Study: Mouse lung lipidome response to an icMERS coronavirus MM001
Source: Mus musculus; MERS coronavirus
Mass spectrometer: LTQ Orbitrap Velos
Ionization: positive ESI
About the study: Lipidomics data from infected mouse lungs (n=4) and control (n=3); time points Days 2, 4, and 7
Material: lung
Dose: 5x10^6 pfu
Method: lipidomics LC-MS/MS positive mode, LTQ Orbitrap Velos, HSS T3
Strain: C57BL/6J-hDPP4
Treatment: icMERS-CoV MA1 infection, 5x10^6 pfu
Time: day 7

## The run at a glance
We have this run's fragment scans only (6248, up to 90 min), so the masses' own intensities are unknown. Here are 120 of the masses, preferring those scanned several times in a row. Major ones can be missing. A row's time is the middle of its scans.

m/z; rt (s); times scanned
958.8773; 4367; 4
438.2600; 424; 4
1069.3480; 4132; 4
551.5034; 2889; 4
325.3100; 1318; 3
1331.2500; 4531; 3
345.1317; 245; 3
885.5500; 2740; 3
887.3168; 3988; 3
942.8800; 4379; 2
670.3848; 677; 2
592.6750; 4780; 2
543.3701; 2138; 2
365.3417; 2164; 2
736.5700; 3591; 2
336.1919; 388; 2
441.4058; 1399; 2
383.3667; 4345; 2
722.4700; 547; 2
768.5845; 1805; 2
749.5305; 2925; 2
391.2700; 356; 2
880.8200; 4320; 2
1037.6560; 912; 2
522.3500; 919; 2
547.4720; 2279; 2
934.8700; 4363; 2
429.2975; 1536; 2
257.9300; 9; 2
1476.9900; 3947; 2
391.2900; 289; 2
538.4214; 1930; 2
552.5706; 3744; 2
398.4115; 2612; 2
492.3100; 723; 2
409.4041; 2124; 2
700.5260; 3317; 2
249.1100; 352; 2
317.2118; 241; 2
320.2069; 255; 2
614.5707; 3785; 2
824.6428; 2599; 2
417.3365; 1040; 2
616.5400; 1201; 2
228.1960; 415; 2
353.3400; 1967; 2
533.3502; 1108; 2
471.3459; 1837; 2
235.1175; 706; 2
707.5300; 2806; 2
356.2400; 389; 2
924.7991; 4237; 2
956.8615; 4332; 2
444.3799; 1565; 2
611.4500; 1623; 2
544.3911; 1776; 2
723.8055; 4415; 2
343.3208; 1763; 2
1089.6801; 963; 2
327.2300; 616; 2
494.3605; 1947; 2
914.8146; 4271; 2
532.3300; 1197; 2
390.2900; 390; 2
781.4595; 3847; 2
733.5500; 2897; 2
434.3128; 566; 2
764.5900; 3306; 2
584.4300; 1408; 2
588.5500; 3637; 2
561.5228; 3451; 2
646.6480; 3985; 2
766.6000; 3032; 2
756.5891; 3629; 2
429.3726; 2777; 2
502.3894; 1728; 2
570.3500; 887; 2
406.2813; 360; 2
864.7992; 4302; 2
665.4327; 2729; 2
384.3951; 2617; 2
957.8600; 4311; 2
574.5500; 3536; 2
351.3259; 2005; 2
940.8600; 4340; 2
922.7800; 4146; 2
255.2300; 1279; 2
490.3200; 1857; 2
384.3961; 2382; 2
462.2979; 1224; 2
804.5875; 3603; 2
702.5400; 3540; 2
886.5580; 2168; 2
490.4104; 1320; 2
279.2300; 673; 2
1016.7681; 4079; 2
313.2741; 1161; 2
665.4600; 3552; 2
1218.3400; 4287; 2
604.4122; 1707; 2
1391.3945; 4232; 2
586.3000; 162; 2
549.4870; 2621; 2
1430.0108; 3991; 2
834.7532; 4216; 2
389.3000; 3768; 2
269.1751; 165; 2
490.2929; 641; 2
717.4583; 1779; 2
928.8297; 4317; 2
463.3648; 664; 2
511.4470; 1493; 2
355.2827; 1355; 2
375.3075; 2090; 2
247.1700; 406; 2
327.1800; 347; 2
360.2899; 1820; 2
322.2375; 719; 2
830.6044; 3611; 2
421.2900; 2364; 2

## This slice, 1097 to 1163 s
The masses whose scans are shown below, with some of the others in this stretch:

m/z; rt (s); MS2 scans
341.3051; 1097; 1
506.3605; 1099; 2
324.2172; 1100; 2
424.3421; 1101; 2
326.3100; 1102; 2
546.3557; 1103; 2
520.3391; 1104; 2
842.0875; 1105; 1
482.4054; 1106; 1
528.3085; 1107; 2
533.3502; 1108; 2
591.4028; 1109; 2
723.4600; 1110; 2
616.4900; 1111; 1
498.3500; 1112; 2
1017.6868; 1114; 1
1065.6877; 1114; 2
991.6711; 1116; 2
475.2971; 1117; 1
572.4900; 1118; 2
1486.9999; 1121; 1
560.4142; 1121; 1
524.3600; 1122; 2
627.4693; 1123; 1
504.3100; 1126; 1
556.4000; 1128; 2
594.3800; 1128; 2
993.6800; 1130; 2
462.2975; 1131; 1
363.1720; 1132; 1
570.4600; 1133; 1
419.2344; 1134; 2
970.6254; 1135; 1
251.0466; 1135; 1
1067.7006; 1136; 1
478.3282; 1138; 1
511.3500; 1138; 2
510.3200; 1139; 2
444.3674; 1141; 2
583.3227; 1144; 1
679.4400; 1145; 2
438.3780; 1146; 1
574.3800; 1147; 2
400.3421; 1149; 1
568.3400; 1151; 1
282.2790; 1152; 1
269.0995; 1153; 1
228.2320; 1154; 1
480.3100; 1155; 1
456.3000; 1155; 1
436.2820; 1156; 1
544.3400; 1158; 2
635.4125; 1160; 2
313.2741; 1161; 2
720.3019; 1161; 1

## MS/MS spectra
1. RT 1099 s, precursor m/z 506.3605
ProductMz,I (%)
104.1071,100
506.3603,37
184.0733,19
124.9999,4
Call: Probably LPC O-18:2, C26H52NO6P, as [M+H]+.
Fragment ions:
506.3603 C26H53NO6P+ precursor
184.0733 C5H15NO4P+
104.1071 C5H14NO+

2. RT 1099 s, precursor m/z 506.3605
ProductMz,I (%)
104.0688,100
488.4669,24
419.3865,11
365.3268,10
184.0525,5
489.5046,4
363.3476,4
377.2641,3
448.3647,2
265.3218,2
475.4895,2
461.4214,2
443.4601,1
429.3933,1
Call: Composition C26H53NO6P+; not identified further. A better scan would help confirm this.

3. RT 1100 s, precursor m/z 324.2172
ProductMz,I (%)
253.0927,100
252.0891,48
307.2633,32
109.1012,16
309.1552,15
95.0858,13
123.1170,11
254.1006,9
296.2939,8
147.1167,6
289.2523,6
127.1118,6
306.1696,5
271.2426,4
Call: Ion formula probably C18H30NO4+.

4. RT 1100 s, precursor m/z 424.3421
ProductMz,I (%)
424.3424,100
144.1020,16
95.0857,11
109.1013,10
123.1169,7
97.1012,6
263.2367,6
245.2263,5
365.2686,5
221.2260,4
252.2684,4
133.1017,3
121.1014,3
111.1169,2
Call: Ion formula probably C25H46NO4+.
Fragment ions:
424.3424 C25H46NO4+ precursor
365.2686 C22H37O4+
263.2367 C18H31O+
252.2684 C17H34N+
245.2263 C18H29+
221.2260 C16H29+
144.1020 C7H14NO2+
133.1017 C10H13+
123.1169 C9H15+
121.1014 C9H13+
111.1169 C8H15+
109.1013 C8H13+
97.1012 C7H13+
95.0857 C7H11+

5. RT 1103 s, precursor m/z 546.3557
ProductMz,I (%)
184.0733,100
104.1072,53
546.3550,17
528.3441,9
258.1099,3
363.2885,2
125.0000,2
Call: Lipid: LPC 20:3 (C28H52NO7P, [M+H]+).
Fragment ions:
546.3550 C28H53NO7P+ precursor
528.3441 C28H51NO6P+
184.0733 C5H15NO4P+
104.1072 C5H14NO+

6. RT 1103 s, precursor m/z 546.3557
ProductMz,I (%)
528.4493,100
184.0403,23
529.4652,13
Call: Composition C28H53NO7P+; not identified further. A better scan would help confirm this. Some main peaks are unassigned, so the spectrum may be mixed.

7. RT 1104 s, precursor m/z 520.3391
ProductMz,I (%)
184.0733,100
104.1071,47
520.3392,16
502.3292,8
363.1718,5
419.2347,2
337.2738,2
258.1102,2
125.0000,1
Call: Level 3: LPC 18:2 | C26H50NO7P | [M+H]+.
Fragment ions:
520.3392 C26H51NO7P+ precursor
502.3292 C26H49NO6P+
184.0733 C5H15NO4P+
104.1071 C5H14NO+

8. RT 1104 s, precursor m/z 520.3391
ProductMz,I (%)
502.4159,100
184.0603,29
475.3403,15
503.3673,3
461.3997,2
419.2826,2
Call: Ion formula probably C26H51NO7P+. Some main peaks are unassigned, so the spectrum may be mixed.

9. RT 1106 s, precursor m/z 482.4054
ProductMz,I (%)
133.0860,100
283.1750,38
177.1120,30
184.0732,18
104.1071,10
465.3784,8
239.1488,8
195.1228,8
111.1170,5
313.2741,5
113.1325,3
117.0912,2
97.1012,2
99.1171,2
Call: Ion C25H56NO7+, likely [M+NH4]+ of C25H52O7; structure open.
Fragment ions:
465.3784 C25H53O7+
283.1750 C12H27O7+
239.1488 C10H23O6+
195.1228 C8H19O5+
111.1170 C8H15+
Chance of each structure for C25H52O7 [M+NH4]+:
CCCCCCCCCCCCCOCCOCCOCCOCCOCCOCCO 0.24
CCCCCCCCCCCC(C)OCCOCCOCCOCCOCCOCCO (in silico) 0.08
something else 0.68

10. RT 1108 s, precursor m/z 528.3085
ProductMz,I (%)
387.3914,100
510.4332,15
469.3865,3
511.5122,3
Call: Composition C27H47NO7P+; not identified further. A better scan would help confirm this. Some main peaks are unassigned, so the spectrum may be mixed.

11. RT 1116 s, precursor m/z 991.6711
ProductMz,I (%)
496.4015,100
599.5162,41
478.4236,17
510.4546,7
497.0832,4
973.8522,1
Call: Ion formula probably C48H101N2O14P2+.
Fragment ions:
478.4236 C30H56NO3+

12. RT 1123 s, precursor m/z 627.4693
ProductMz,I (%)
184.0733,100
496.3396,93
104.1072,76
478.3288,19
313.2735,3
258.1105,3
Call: Ion C31H68N2O8P+, likely [M+NH4]+ of C31H64NO8P; structure open.
Fragment ions:
496.3396 C24H51NO7P+
184.0733 C5H15NO4P+
104.1072 C5H14NO+
Chance of each structure for C31H64NO8P [M+NH4]+:
CCCCCCCCCCCCCCCC(=O)OCC(COP(=O)([O-])OCC[N+](C)(C)C)OC(O)CCCCCC (in silico) 0.07
CCCCCCCCCCCCCCCC(=O)OCC(COP(=O)([O-])OCC[N+](C)(C)C)OCCCCCCCO (in silico) 0.06
something else 0.87

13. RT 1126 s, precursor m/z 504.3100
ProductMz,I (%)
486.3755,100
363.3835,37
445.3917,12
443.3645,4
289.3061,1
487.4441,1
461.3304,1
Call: Ion formula probably C25H47NO7P+. A better scan would help confirm this. Some main peaks are unassigned, so the spectrum may be mixed.

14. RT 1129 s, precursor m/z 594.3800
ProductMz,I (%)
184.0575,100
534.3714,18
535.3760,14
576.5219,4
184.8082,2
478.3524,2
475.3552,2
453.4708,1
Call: Composition C29H57NO9P+; not identified further. A better scan would help confirm this.

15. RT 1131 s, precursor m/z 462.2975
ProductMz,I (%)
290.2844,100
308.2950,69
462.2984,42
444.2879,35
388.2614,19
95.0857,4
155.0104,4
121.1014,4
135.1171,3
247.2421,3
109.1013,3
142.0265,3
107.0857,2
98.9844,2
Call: Probably LPE O-18:3, C23H44NO6P, as [M+H]+.
Fragment ions:
462.2984 C23H45NO6P+ precursor
444.2879 C23H43NO5P+
388.2614 C20H39NO4P+
308.2950 C20H38NO+
290.2844 C20H36N+
155.0104 C3H8O5P+
95.0857 C7H11+

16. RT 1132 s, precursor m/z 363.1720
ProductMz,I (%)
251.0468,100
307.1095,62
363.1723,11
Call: Ion formula probably C20H28O4P+.
Fragment ions:
363.1723 C20H28O4P+ precursor
307.1095 C16H20O4P+
251.0468 C12H12O4P+
Chance of each structure for C20H27O4P [M+H]+:
bis(4-tert-butylphenyl) hydrogen phosphate, CC(C)(C)c1ccc(OP(=O)(O)Oc2ccc(C(C)(C)C)cc2)cc1 0.23
bis(2-tert-butylphenyl) hydrogen phosphate, CC(C)(C)c1ccccc1OP(=O)(O)Oc1ccccc1C(C)(C)C 0.08
something else 0.69

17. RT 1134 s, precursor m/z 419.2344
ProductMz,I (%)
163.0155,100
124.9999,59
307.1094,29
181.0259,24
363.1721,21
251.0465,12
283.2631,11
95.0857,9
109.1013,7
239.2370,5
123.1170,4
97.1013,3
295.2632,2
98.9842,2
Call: Mass differences fit C4H8 to 363.1721. By mass alone: 109.1013 C8H13+, 95.0857 C7H11+. No formula scored well. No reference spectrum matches.

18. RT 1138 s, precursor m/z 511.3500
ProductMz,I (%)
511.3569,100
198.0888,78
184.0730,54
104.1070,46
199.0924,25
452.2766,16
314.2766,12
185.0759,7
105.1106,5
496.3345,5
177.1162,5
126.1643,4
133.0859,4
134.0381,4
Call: Mass differences fit C3H9N to 452.2766. By mass alone: 104.1070 C5H14NO+. No formula scored well. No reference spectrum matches.

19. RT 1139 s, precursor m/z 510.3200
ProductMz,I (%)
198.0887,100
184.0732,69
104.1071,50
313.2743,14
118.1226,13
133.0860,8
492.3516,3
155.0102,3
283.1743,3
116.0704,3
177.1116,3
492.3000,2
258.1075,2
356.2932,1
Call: Tentatively the lipid PC 16:0 (C24H48NO8P, [M+H]+).
Fragment ions:
313.2743 C19H37O3+
198.0887 C6H17NO4P+
184.0732 C5H15NO4P+
133.0860 C6H13O3+
118.1226 C6H16NO+
104.1071 C5H14NO+

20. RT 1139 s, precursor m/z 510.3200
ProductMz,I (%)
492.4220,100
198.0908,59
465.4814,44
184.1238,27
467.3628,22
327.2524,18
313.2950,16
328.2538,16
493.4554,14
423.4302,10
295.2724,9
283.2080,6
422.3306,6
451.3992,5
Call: Composition C24H49NO8P+; not identified further. A better scan would help confirm this. Some main peaks are unassigned, so the spectrum may be mixed.

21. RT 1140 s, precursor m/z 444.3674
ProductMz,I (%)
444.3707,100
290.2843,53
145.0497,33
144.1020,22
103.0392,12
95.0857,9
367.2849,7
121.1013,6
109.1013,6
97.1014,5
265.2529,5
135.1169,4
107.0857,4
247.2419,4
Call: Ion formula probably C25H50NO5+.
Fragment ions:
444.3707 C25H50NO5+ precursor
367.2849 C22H39O4+
265.2529 C18H33O+
145.0497 C6H9O4+
144.1020 C7H14NO2+
135.1169 C10H15+
121.1013 C9H13+
109.1013 C8H13+
107.0857 C8H11+
103.0392 C4H7O3+
97.1014 C7H13+
95.0857 C7H11+

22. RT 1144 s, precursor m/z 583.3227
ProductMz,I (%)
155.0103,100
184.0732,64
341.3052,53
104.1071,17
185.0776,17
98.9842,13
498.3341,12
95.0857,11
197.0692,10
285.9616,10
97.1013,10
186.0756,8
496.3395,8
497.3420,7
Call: By mass alone: 104.1071 C5H14NO+, 97.1013 C7H13+, 95.0857 C7H11+. No formula scored well. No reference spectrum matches.

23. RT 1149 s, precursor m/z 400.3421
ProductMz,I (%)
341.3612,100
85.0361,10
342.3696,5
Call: Ion formula probably C23H46NO4+.

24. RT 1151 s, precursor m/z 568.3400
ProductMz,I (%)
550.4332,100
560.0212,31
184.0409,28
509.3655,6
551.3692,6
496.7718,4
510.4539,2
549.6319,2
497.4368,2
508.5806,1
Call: Ion formula probably C30H51NO7P+. Some main peaks are unassigned, so the spectrum may be mixed.

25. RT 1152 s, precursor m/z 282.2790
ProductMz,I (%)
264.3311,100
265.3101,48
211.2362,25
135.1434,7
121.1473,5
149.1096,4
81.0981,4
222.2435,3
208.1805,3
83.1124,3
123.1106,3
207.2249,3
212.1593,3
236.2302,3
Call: Ion formula probably C18H36NO+. Some main peaks are unassigned, so the spectrum may be mixed.

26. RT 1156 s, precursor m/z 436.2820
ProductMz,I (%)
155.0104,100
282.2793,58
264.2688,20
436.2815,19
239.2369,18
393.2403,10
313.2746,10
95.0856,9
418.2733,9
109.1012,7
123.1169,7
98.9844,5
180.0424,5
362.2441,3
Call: Tentatively the lipid LPE O-16:2 (C21H42NO6P, [M+H]+).
Fragment ions:
436.2815 C21H43NO6P+ precursor
418.2733 C21H41NO5P+
393.2403 C19H38O6P+
313.2746 C19H37O3+
282.2793 C18H36NO+
264.2688 C18H34N+
239.2369 C16H31O+
180.0424 C5H11NO4P+
155.0104 C3H8O5P+
123.1169 C9H15+
109.1012 C8H13+
98.9844 H4O4P+
95.0856 C7H11+

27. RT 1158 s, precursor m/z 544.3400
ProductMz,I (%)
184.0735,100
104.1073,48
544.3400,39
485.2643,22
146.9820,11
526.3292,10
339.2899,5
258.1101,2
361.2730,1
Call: Probably LPC 20:4, C28H50NO7P, as [M+H]+.
Fragment ions:
544.3400 C28H51NO7P+ precursor
526.3292 C28H49NO6P+
485.2643 C25H42O7P+
339.2899 C21H39O3+
184.0735 C5H15NO4P+
104.1073 C5H14NO+

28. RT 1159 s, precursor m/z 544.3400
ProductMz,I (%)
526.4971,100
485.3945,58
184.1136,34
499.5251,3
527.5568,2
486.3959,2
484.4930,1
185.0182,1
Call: Ion formula probably C28H51NO7P+. A better scan would help confirm this. Some main peaks are unassigned, so the spectrum may be mixed.

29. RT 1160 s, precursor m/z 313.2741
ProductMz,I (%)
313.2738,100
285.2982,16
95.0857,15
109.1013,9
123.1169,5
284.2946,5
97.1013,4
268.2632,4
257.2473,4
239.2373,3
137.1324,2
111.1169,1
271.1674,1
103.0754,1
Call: Composition C19H37O3+; not identified further.
Fragment ions:
313.2738 C19H37O3+ precursor
257.2473 C16H33O2+
239.2373 C16H31O+
137.1324 C10H17+
123.1169 C9H15+
111.1169 C8H15+
109.1013 C8H13+
103.0754 C5H11O2+
97.1013 C7H13+
95.0857 C7H11+

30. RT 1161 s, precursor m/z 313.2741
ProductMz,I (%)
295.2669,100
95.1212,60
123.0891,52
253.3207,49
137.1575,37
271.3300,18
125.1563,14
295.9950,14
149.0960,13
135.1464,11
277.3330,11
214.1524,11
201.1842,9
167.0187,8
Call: Composition C19H37O3+; not identified further. A better scan would help confirm this. Some main peaks are unassigned, so the spectrum may be mixed.

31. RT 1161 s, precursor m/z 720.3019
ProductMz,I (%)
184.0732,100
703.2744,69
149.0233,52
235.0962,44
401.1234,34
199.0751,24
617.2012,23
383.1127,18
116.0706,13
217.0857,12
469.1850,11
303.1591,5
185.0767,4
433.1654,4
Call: Mass differences fit NH3 to 703.2744. By mass alone: 116.0706 C5H10NO2+. Ranked ion formulas (unconfirmed): C39H46NO12+, score 0.34. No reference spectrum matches.

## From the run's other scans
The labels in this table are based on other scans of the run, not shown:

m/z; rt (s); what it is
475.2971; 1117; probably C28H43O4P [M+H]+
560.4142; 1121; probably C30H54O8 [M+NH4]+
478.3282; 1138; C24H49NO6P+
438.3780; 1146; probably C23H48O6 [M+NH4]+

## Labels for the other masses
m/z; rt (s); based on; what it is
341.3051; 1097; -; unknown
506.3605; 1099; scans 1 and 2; likely LPC O-18:2, C26H52NO6P [M+H]+
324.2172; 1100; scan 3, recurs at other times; tentatively C18H30NO4+ (perhaps background, or a peak's tail)
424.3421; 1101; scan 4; tentatively C25H46NO4+
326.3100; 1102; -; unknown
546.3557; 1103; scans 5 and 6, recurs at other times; LPC 20:3, C28H52NO7P [M+H]+ (perhaps background, or a peak's tail)
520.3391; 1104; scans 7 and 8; LPC 18:2, C26H50NO7P [M+H]+
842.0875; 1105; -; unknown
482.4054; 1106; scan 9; probably C25H52O7 [M+NH4]+
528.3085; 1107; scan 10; probably C27H47NO7P+ (the spectrum may be mixed)
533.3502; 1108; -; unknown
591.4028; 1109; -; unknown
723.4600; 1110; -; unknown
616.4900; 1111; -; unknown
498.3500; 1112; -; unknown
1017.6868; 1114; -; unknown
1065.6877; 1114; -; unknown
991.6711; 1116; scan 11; tentatively C48H101N2O14P2+
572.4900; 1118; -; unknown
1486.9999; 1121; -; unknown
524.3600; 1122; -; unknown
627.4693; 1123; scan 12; probably C31H64NO8P [M+NH4]+
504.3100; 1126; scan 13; tentatively C25H47NO7P+ (the spectrum may be mixed)
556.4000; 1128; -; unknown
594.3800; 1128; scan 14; probably C29H57NO9P+
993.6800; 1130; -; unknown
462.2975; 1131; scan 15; likely LPE O-18:3, C23H44NO6P [M+H]+
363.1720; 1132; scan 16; tentatively C20H28O4P+
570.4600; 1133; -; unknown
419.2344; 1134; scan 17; unknown
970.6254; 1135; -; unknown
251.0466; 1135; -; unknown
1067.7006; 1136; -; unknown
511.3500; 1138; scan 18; unknown
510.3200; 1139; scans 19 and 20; tentatively PC 16:0, C24H48NO8P [M+H]+
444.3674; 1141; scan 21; tentatively C25H50NO5+
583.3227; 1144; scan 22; unknown
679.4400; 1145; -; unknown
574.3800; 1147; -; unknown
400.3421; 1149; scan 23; tentatively C23H46NO4+
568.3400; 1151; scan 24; tentatively C30H51NO7P+ (the spectrum may be mixed)
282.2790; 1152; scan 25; tentatively C18H36NO+ (the spectrum may be mixed)
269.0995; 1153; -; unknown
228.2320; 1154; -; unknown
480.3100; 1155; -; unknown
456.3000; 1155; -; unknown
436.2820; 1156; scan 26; tentatively LPE O-16:2, C21H42NO6P [M+H]+
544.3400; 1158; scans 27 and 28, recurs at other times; likely LPC 20:4, C28H50NO7P [M+H]+ (perhaps background, or a peak's tail)
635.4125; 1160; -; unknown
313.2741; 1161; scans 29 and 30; C19H37O3+
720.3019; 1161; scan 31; unknown